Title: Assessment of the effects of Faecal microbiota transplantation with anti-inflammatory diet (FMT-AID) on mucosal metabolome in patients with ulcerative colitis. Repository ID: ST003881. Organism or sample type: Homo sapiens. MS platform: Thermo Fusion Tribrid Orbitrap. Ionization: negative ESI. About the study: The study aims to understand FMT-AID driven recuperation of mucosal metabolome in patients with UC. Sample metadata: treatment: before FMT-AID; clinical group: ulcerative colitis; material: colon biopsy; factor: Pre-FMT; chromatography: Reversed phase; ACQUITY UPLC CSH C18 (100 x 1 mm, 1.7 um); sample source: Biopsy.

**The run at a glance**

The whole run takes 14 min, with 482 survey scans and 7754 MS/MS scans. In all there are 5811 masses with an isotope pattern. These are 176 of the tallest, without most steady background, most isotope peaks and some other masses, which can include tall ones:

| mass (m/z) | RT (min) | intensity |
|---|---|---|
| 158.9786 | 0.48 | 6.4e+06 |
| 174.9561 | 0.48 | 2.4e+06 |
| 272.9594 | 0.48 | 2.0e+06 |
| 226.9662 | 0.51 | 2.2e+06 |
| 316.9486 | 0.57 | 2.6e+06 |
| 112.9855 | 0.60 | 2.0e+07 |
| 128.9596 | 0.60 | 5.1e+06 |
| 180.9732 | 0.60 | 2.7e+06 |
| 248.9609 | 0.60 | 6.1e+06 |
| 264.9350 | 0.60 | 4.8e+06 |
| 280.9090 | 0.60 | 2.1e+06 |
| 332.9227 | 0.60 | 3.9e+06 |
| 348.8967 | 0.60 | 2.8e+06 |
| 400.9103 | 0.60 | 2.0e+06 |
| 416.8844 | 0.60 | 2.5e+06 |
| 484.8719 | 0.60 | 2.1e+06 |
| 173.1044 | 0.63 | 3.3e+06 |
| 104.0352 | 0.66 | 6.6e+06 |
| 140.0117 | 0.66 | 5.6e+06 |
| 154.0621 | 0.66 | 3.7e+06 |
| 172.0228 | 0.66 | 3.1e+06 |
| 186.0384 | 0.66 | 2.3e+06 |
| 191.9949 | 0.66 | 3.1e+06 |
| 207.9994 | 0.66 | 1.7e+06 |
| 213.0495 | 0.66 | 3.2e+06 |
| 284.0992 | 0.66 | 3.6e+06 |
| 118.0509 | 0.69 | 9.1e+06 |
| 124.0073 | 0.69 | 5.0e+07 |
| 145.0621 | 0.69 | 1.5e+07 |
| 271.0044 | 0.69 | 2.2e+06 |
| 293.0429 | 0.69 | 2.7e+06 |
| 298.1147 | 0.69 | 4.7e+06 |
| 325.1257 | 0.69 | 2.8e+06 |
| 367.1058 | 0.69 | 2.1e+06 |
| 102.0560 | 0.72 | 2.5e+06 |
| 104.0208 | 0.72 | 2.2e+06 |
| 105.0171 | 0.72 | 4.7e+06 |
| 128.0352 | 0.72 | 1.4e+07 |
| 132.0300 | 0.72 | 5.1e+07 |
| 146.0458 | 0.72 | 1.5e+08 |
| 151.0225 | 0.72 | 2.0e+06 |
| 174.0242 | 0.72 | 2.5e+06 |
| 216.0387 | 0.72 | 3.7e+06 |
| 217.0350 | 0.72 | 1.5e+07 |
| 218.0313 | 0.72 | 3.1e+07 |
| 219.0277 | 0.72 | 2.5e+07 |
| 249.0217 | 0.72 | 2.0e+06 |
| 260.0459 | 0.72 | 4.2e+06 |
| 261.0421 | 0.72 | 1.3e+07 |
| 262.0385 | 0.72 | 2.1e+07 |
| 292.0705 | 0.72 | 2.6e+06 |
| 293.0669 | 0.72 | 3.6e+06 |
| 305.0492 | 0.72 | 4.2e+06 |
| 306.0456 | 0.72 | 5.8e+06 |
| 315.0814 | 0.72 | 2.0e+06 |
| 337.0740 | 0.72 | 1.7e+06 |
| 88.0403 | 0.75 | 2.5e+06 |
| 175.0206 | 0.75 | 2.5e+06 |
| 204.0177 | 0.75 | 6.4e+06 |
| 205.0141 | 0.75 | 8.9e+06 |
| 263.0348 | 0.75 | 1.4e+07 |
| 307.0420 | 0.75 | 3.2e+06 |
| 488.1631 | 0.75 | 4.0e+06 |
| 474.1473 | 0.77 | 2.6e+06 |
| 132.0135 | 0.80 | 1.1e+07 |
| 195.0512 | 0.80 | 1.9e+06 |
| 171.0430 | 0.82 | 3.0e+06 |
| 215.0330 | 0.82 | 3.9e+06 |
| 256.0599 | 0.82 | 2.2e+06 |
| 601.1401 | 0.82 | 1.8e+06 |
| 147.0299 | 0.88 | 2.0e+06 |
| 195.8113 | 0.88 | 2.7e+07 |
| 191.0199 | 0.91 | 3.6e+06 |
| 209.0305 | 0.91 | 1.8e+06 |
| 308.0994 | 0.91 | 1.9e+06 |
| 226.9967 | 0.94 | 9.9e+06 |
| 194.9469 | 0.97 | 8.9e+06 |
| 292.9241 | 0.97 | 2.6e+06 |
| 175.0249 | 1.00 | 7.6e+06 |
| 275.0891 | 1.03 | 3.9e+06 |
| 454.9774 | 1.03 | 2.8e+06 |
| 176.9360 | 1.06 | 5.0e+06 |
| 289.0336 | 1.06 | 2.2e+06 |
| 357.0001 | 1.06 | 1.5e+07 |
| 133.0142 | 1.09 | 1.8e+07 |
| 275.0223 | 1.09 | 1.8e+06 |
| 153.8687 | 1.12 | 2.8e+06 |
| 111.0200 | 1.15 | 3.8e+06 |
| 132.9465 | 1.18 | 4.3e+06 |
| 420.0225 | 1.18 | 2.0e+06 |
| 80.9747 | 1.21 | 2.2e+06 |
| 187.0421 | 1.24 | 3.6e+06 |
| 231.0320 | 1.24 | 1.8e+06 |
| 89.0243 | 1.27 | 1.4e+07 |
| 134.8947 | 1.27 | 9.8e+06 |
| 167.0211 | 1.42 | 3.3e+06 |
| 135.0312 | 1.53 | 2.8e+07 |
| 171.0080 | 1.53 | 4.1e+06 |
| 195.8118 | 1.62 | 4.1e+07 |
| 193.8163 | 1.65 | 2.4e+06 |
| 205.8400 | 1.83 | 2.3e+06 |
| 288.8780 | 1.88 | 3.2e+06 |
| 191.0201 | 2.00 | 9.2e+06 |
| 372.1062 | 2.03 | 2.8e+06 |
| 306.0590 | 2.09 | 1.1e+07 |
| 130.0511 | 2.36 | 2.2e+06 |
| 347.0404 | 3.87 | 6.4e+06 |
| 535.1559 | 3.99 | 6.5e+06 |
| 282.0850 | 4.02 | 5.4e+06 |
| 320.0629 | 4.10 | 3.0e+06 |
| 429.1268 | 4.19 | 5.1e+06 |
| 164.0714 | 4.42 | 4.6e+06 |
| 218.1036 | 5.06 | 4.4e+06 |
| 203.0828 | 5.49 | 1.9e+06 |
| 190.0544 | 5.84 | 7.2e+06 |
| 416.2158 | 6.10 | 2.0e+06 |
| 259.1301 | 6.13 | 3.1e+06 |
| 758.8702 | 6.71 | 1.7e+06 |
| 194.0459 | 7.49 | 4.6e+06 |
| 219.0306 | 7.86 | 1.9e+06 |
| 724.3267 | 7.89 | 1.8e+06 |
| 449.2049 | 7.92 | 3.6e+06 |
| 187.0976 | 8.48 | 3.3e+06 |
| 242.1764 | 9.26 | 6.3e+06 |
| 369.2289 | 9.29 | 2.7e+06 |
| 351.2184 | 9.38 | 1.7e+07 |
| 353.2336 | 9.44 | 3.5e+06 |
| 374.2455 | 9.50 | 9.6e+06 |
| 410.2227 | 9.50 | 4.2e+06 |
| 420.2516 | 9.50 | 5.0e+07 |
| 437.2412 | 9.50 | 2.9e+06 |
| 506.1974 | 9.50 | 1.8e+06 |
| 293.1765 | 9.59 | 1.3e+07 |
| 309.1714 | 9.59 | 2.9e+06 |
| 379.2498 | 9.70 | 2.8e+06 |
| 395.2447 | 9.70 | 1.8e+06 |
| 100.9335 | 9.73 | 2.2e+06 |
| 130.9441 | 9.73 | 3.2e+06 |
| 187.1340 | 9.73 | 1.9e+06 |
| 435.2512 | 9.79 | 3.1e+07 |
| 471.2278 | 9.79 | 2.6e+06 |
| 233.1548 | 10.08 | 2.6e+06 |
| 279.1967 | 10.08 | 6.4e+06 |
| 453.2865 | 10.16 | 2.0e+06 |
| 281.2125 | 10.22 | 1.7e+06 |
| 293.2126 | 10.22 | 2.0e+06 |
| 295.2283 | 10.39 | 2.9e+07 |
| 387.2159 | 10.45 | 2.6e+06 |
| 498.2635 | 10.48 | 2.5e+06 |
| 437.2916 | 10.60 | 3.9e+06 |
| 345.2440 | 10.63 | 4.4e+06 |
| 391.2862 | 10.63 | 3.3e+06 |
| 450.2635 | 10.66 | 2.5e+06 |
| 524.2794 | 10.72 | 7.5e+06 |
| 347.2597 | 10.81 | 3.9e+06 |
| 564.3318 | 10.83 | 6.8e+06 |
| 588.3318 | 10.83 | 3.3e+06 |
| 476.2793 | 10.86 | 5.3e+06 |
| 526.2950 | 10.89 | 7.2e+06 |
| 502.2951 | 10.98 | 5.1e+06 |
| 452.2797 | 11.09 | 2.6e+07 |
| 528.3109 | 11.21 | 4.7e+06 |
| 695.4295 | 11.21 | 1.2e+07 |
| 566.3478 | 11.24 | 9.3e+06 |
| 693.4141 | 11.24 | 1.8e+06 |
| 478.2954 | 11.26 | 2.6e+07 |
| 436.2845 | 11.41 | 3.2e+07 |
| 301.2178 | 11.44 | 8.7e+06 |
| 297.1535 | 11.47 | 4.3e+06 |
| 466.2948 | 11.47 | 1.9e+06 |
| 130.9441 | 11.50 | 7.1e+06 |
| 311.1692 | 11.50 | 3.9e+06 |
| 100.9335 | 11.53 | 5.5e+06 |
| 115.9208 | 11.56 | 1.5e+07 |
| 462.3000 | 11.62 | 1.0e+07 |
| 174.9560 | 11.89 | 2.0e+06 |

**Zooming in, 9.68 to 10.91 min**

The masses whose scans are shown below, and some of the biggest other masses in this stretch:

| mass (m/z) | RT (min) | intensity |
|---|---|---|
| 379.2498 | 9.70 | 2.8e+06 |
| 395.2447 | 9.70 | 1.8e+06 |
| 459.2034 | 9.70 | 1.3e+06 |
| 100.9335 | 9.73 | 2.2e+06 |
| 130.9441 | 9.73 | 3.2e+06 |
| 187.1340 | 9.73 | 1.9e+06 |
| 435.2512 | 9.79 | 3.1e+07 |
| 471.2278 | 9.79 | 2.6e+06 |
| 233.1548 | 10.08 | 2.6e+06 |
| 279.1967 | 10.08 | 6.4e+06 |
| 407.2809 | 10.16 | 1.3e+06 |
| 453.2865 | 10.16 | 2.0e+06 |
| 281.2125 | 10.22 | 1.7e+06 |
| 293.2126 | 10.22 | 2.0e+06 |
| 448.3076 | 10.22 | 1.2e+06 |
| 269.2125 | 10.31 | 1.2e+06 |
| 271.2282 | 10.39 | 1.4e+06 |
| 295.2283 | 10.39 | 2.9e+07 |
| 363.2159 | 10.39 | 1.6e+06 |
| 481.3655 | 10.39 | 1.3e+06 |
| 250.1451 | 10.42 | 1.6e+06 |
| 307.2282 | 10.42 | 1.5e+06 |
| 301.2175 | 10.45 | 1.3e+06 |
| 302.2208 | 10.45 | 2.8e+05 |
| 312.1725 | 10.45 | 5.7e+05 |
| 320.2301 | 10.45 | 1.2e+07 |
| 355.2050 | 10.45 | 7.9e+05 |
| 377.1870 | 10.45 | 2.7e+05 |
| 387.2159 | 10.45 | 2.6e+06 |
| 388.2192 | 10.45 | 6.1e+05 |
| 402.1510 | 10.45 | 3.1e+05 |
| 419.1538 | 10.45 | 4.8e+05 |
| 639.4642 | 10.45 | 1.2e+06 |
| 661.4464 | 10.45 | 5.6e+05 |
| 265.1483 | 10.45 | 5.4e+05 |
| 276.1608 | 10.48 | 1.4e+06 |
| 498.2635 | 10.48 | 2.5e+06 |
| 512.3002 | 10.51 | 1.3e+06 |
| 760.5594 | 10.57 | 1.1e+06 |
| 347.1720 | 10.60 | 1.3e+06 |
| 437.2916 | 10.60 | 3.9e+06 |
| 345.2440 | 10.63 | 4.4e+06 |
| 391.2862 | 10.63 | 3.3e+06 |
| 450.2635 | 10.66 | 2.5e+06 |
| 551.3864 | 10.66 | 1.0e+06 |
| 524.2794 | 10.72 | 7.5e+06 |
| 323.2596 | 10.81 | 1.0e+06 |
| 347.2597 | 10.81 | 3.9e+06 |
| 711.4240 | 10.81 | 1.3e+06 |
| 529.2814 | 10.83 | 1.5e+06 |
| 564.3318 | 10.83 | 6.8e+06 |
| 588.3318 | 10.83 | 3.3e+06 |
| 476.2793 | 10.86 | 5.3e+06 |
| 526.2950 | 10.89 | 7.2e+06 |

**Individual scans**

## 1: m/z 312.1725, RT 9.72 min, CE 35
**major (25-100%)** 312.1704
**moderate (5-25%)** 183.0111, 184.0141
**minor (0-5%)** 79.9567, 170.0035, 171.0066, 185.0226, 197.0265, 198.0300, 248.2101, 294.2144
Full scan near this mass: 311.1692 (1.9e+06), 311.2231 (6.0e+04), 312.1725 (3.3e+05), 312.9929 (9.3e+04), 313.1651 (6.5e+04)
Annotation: Likely formula C17H28O3S ([M-H]-, ion C17H27O3S-). Likely class: Benzene and substituted derivatives. The selected precursor is its M+1 isotope peak.

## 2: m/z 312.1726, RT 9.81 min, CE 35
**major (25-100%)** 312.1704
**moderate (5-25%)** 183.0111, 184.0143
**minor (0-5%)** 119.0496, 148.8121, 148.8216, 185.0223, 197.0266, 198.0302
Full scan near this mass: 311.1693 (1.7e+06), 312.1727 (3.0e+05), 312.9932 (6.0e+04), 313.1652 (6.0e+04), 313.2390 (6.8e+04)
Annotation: Likely formula C17H28O3S ([M-H]-, ion C17H27O3S-). Likely class: Benzene and substituted derivatives. The selected precursor is its M+1 isotope peak.

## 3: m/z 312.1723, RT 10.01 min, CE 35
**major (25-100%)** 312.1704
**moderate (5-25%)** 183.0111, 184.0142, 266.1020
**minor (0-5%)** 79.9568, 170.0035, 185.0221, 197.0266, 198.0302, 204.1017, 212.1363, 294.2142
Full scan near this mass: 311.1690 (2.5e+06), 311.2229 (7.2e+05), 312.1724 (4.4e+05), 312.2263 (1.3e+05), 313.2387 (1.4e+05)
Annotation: Composition C17H27O3S-; not identified further. The selected precursor is its M+1 isotope peak.

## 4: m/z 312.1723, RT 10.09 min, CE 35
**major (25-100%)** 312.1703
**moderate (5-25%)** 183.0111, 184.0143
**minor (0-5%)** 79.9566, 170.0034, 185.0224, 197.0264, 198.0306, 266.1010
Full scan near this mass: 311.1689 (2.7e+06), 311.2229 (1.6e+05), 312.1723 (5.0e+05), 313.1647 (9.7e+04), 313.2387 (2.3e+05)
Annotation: Likely formula C17H28O3S ([M-H]-, ion C17H27O3S-). Likely class: Benzene and substituted derivatives. The selected precursor is its M+1 isotope peak.

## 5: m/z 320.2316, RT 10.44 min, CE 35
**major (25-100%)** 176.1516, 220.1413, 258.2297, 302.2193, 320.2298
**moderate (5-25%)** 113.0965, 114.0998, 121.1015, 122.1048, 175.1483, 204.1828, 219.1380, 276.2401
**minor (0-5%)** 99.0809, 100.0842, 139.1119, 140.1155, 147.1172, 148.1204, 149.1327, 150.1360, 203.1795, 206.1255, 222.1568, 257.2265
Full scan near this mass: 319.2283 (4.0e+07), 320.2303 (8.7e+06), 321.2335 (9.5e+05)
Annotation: Composition C20H31O3-; not identified further. The selected precursor is its M+1 isotope peak.

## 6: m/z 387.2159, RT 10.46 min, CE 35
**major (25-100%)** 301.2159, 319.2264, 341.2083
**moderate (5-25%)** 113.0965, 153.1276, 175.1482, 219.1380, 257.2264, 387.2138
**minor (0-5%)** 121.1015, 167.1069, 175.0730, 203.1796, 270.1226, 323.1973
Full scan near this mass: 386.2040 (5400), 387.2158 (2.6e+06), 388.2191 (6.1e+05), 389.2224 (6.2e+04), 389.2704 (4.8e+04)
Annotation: Composition C21H32NaO5-; not identified further. This ion alone may not settle the call.
Assigned peaks:
  113.0965 C7H13O-
  153.1276 C10H17O-
  175.1482 C13H19-
  203.1796 C15H23-
  219.1380 C14H19O2-
  257.2264 C19H29-
  301.2159 C20H29O2- loss of CH3NaO3
  319.2264 C20H31O3- loss of CHNaO2
  341.2083 C20H30NaO3- loss of CH2O2
  387.2138 C21H32NaO5- (precursor)

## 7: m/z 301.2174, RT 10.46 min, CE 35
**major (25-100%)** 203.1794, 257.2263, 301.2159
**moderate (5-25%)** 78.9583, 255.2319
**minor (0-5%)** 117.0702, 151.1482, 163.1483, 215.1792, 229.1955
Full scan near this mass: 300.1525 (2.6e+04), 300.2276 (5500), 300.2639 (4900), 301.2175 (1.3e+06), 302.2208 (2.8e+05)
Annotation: Composition C20H29O2-; not identified further. Likely class: Fatty Acyls.
Assigned peaks:
  117.0702 C9H9-
  203.1794 C15H23- loss of C5H6O2
  257.2263 C19H29- loss of CO2
  301.2159 C20H29O2- (precursor)

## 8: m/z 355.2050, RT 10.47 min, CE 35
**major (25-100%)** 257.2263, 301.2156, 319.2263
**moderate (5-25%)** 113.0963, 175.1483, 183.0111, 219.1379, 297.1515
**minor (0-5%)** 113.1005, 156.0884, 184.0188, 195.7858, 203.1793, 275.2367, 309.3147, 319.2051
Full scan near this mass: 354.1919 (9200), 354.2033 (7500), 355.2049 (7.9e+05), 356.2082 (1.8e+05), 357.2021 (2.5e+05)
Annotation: A weak lead: FA 20:4;O, C20H32O3, [M+Cl]-.
Assigned peaks:
  113.0963 C7H13O-
  175.1483 C13H19-
  219.1379 C14H19O2-
  257.2263 C19H29- loss of CH3ClO3
  301.2156 C20H29O2-
  319.2263 C20H31O3- loss of HCl

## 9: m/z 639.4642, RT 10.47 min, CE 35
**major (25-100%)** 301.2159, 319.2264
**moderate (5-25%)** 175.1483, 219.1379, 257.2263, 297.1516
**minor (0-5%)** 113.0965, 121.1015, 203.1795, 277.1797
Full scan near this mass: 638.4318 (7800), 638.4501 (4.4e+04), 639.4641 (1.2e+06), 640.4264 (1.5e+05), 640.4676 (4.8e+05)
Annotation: Comes out with scan 8, and the two masses fit one molecule, C20H32O3, as [M+Cl]- there and [2M-H]- here. The ion is then C40H63O6-.
Assigned peaks:
  175.1483 C13H19-
  219.1379 C14H19O2-
  257.2263 C19H29-
  301.2159 C20H29O2-
  319.2264 C20H31O3-

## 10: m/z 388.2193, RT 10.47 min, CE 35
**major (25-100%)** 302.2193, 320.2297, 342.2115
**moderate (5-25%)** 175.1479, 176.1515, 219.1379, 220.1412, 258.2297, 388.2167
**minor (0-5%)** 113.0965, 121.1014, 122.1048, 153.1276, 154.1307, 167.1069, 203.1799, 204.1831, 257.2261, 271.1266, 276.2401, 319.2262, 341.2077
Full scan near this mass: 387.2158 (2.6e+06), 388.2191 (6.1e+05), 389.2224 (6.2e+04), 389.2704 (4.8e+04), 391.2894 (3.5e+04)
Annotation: Neutral losses: CH2O2 to 342.2115.

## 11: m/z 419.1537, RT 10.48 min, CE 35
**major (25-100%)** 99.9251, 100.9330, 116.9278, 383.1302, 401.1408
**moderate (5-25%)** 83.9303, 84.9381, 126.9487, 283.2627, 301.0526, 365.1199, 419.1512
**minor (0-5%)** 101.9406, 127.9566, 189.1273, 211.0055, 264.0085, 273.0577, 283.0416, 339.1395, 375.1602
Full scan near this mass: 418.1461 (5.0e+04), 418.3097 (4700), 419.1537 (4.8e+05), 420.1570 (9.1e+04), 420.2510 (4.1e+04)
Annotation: Neutral losses: H2O to 401.1408, 2 H2O to 383.1302, 3 H2O to 365.1199.

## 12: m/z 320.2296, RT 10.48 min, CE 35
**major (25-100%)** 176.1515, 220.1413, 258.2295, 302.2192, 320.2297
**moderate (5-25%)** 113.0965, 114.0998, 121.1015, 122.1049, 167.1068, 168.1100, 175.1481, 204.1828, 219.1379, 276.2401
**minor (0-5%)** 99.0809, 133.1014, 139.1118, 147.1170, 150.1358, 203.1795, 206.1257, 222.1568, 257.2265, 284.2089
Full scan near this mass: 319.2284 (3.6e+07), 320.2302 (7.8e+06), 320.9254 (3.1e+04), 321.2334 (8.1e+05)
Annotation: Unassigned.

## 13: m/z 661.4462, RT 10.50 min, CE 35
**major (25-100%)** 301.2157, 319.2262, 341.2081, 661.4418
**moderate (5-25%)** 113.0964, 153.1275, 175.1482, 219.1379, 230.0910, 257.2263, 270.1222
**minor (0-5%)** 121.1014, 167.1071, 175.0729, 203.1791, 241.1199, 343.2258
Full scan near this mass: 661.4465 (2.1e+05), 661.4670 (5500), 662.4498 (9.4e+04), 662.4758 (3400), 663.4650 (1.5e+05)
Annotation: Elutes with scan 8, and together they fit one molecule, C20H32O3, as [M+Cl]- there and [2M+Na-2H]- here. That would make the ion C40H62NaO6-.
Assigned peaks:
  113.0964 C7H13O-
  153.1275 C10H17O-
  175.1482 C13H19-
  219.1379 C14H19O2-
  257.2263 C19H29-
  301.2157 C20H29O2-
  319.2262 C20H31O3-
  341.2081 C20H30NaO3-
  661.4418 C40H62NaO6- (precursor)

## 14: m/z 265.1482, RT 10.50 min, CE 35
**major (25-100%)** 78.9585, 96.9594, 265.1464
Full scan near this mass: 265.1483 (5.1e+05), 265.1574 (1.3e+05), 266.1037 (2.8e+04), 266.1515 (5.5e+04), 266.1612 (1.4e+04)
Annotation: [M-H]- of C12H26O4S; probably Dodecyl sulfate, CCCCCCCCCCCCOS(=O)(=O)O or a near isomer. Likely class: Organic sulfuric acids and derivatives.
Assigned peaks:
  96.9594 HO4S-
  265.1464 C12H25O4S- (precursor)

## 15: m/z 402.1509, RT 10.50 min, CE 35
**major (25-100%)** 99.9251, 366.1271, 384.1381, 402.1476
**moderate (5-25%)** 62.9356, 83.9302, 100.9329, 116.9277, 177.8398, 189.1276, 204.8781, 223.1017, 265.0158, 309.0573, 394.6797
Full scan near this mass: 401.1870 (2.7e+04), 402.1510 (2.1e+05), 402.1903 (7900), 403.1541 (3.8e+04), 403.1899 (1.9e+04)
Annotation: Neutral losses: H2O to 384.1381, 2 H2O to 366.1271.

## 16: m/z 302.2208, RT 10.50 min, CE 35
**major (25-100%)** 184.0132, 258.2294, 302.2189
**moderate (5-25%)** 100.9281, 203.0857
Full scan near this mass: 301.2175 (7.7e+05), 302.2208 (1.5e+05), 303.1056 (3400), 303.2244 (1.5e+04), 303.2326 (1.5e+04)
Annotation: Composition C20H29O2-; not identified further. The selected precursor is its M+1 isotope peak.

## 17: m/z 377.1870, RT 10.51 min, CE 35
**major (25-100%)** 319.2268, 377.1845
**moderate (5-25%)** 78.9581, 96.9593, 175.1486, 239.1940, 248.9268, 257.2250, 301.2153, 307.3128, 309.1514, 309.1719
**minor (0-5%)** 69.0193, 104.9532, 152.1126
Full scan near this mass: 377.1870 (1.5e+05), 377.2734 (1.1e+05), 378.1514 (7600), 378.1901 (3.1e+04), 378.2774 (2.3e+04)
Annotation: Composition C20H31ClNaO3-; not identified further. This ion alone may not settle the call.
Assigned peaks:
  78.9581 CClO2-
  175.1486 C13H19-
  257.2250 C19H29-
  301.2153 C20H29O2-
  319.2268 C20H31O3- loss of ClNa
  377.1845 C20H31ClNaO3- (precursor)

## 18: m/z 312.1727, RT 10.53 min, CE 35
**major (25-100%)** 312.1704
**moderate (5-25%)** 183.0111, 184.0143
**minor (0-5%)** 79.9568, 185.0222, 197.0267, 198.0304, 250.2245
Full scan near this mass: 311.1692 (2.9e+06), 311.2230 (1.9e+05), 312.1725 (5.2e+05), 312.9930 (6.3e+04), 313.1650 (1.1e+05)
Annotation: Likely formula C17H28O3S ([M-H]-, ion C17H27O3S-). Likely class: Benzene and substituted derivatives. The selected precursor is its M+1 isotope peak.

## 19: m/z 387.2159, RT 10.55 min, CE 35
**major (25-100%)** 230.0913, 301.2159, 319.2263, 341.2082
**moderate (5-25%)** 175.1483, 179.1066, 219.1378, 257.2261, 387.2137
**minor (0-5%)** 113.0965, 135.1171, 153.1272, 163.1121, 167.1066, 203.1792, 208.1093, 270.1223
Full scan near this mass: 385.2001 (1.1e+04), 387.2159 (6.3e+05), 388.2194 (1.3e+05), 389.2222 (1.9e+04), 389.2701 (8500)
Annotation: Comes out with scan 8, and together they fit one molecule, C20H32O3, as [M+Cl]- there and [M-H+HCOONa]- here. The ion is then C21H32NaO5-.
Assigned peaks:
  175.1483 C13H19-
  179.1066 C11H15O2-
  219.1378 C14H19O2-
  230.0913 C12H15NaO3-•
  257.2261 C19H29-
  301.2159 C20H29O2- loss of CH3NaO3
  319.2263 C20H31O3- loss of CHNaO2
  341.2082 C20H30NaO3- loss of CH2O2
  387.2137 C21H32NaO5- (precursor)

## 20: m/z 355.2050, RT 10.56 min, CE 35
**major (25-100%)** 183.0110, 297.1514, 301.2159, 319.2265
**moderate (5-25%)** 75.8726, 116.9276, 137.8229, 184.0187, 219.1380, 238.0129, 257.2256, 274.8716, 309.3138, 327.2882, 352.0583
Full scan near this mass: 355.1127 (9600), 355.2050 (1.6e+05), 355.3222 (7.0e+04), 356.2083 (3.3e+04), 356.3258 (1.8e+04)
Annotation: Composition C20H32ClO3-; not identified further. This ion alone may not settle the call.

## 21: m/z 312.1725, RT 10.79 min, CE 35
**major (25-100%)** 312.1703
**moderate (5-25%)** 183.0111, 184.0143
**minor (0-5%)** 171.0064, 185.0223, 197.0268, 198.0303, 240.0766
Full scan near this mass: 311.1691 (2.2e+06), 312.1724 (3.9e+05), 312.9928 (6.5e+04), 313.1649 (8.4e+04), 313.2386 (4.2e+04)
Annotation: Likely formula C17H28O3S ([M-H]-, ion C17H27O3S-). Likely class: Benzene and substituted derivatives. The selected precursor is its M+1 isotope peak.

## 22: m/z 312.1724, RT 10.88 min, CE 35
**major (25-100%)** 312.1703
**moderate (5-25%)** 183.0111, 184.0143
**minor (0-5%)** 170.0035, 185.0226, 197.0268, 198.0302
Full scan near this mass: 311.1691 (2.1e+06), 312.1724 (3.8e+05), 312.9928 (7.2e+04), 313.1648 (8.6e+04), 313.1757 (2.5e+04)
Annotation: Likely formula C17H28O3S ([M-H]-, ion C17H27O3S-). Likely class: Benzene and substituted derivatives. The selected precursor is its M+1 isotope peak.

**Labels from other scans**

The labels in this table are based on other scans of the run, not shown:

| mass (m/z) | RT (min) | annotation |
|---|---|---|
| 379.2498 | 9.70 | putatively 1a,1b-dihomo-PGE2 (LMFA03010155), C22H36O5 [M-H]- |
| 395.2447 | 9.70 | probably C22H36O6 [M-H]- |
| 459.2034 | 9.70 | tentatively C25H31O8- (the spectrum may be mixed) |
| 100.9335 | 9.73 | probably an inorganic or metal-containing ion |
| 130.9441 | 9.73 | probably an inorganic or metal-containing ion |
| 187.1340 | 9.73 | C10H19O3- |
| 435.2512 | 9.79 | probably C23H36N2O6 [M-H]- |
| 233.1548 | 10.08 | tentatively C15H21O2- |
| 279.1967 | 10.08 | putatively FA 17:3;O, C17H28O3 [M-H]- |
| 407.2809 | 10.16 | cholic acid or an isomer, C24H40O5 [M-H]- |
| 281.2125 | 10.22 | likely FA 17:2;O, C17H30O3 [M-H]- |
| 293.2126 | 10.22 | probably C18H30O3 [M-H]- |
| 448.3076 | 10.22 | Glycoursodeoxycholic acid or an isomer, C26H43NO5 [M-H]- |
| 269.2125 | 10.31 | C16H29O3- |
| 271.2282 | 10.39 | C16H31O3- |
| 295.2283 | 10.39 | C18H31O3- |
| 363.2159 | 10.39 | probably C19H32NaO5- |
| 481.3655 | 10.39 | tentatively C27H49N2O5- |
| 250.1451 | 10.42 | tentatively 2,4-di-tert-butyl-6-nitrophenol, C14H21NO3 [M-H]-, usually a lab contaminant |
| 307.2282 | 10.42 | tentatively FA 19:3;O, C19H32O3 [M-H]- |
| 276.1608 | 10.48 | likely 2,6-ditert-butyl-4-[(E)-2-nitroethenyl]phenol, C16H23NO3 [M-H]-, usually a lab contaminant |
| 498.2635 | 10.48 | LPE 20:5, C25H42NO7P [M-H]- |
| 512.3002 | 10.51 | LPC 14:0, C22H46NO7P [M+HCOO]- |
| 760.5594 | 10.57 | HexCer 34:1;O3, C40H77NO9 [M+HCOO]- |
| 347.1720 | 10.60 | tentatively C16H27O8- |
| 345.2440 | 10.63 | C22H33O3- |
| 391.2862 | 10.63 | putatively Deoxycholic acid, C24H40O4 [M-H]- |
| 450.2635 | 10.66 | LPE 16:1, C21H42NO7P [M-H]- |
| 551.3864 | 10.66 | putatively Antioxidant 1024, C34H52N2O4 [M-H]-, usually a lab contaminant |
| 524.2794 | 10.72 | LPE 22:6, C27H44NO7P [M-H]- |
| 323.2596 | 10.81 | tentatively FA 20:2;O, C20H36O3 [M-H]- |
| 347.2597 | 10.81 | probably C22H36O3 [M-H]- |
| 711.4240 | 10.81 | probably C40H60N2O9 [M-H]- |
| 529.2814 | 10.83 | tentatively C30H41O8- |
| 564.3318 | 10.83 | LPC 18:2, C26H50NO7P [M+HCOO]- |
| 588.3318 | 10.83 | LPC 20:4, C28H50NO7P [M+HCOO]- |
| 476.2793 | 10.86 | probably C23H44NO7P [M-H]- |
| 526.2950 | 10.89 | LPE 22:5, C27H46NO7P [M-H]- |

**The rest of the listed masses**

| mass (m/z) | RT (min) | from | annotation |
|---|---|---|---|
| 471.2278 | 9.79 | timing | probably [M+Cl]- of the molecule that gives 435.2512 (C23H36N2O6) |
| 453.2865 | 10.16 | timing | probably [M+HCOO]- of the molecule that gives 407.2809 (cholic acid or an isomer) |
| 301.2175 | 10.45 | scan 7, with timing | probably [M-H-H2O]- of the molecule that gives 355.2050 (tentatively FA 20:4;O) |
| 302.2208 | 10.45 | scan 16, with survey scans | probably an isotope peak of 301.2175 |
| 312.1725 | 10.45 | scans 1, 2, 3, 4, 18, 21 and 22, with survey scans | probably an isotope peak of 311.1691 |
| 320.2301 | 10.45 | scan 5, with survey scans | probably an isotope peak of 319.2284 |
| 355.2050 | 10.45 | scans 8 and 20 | tentatively FA 20:4;O, C20H32O3 [M+Cl]- |
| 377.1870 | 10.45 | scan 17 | probably C20H31ClNaO3- |
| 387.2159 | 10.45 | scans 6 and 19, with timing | probably [M-H+HCOONa]- of the molecule that gives 355.2050 (tentatively FA 20:4;O) |
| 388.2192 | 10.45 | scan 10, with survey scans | probably an isotope peak of 387.2159 |
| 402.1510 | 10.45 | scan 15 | unknown |
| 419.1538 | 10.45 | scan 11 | unknown |
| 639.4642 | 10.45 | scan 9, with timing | probably [2M-H]- of the molecule that gives 355.2050 (tentatively FA 20:4;O) |
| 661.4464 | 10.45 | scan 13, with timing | probably [2M+Na-2H]- of the molecule that gives 355.2050 (tentatively FA 20:4;O) |
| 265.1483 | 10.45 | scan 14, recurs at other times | likely Dodecyl sulfate or an isomer, C12H26O4S [M-H]-, usually a lab contaminant (perhaps background, or a peak's tail) |
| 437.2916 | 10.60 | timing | probably [M+HCOO]- of the molecule that gives 391.2862 (putatively Deoxycholic acid) |

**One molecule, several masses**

- At 9.79 min, 2 masses probably come from one molecule, C23H36N2O6: 435.2512 [M-H]- and 471.2278 [M+Cl]-.
- At 10.16 min, 2 masses probably come from one molecule, cholic acid or an isomer (C24H40O5): 407.2809 [M-H]- and 453.2865 [M+HCOO]-.
- At 10.45 min, 5 masses probably come from one molecule, tentatively FA 20:4;O (C20H32O3): 355.2050 [M+Cl]-, 387.2159 [M-H+HCOONa]-, 301.2175 [M-H-H2O]-, 639.4642 [2M-H]- and 661.4464 [2M+Na-2H]-.
- At 10.63 min, 2 masses probably come from one molecule, putatively Deoxycholic acid (C24H40O4): 391.2862 [M-H]- and 437.2916 [M+HCOO]-.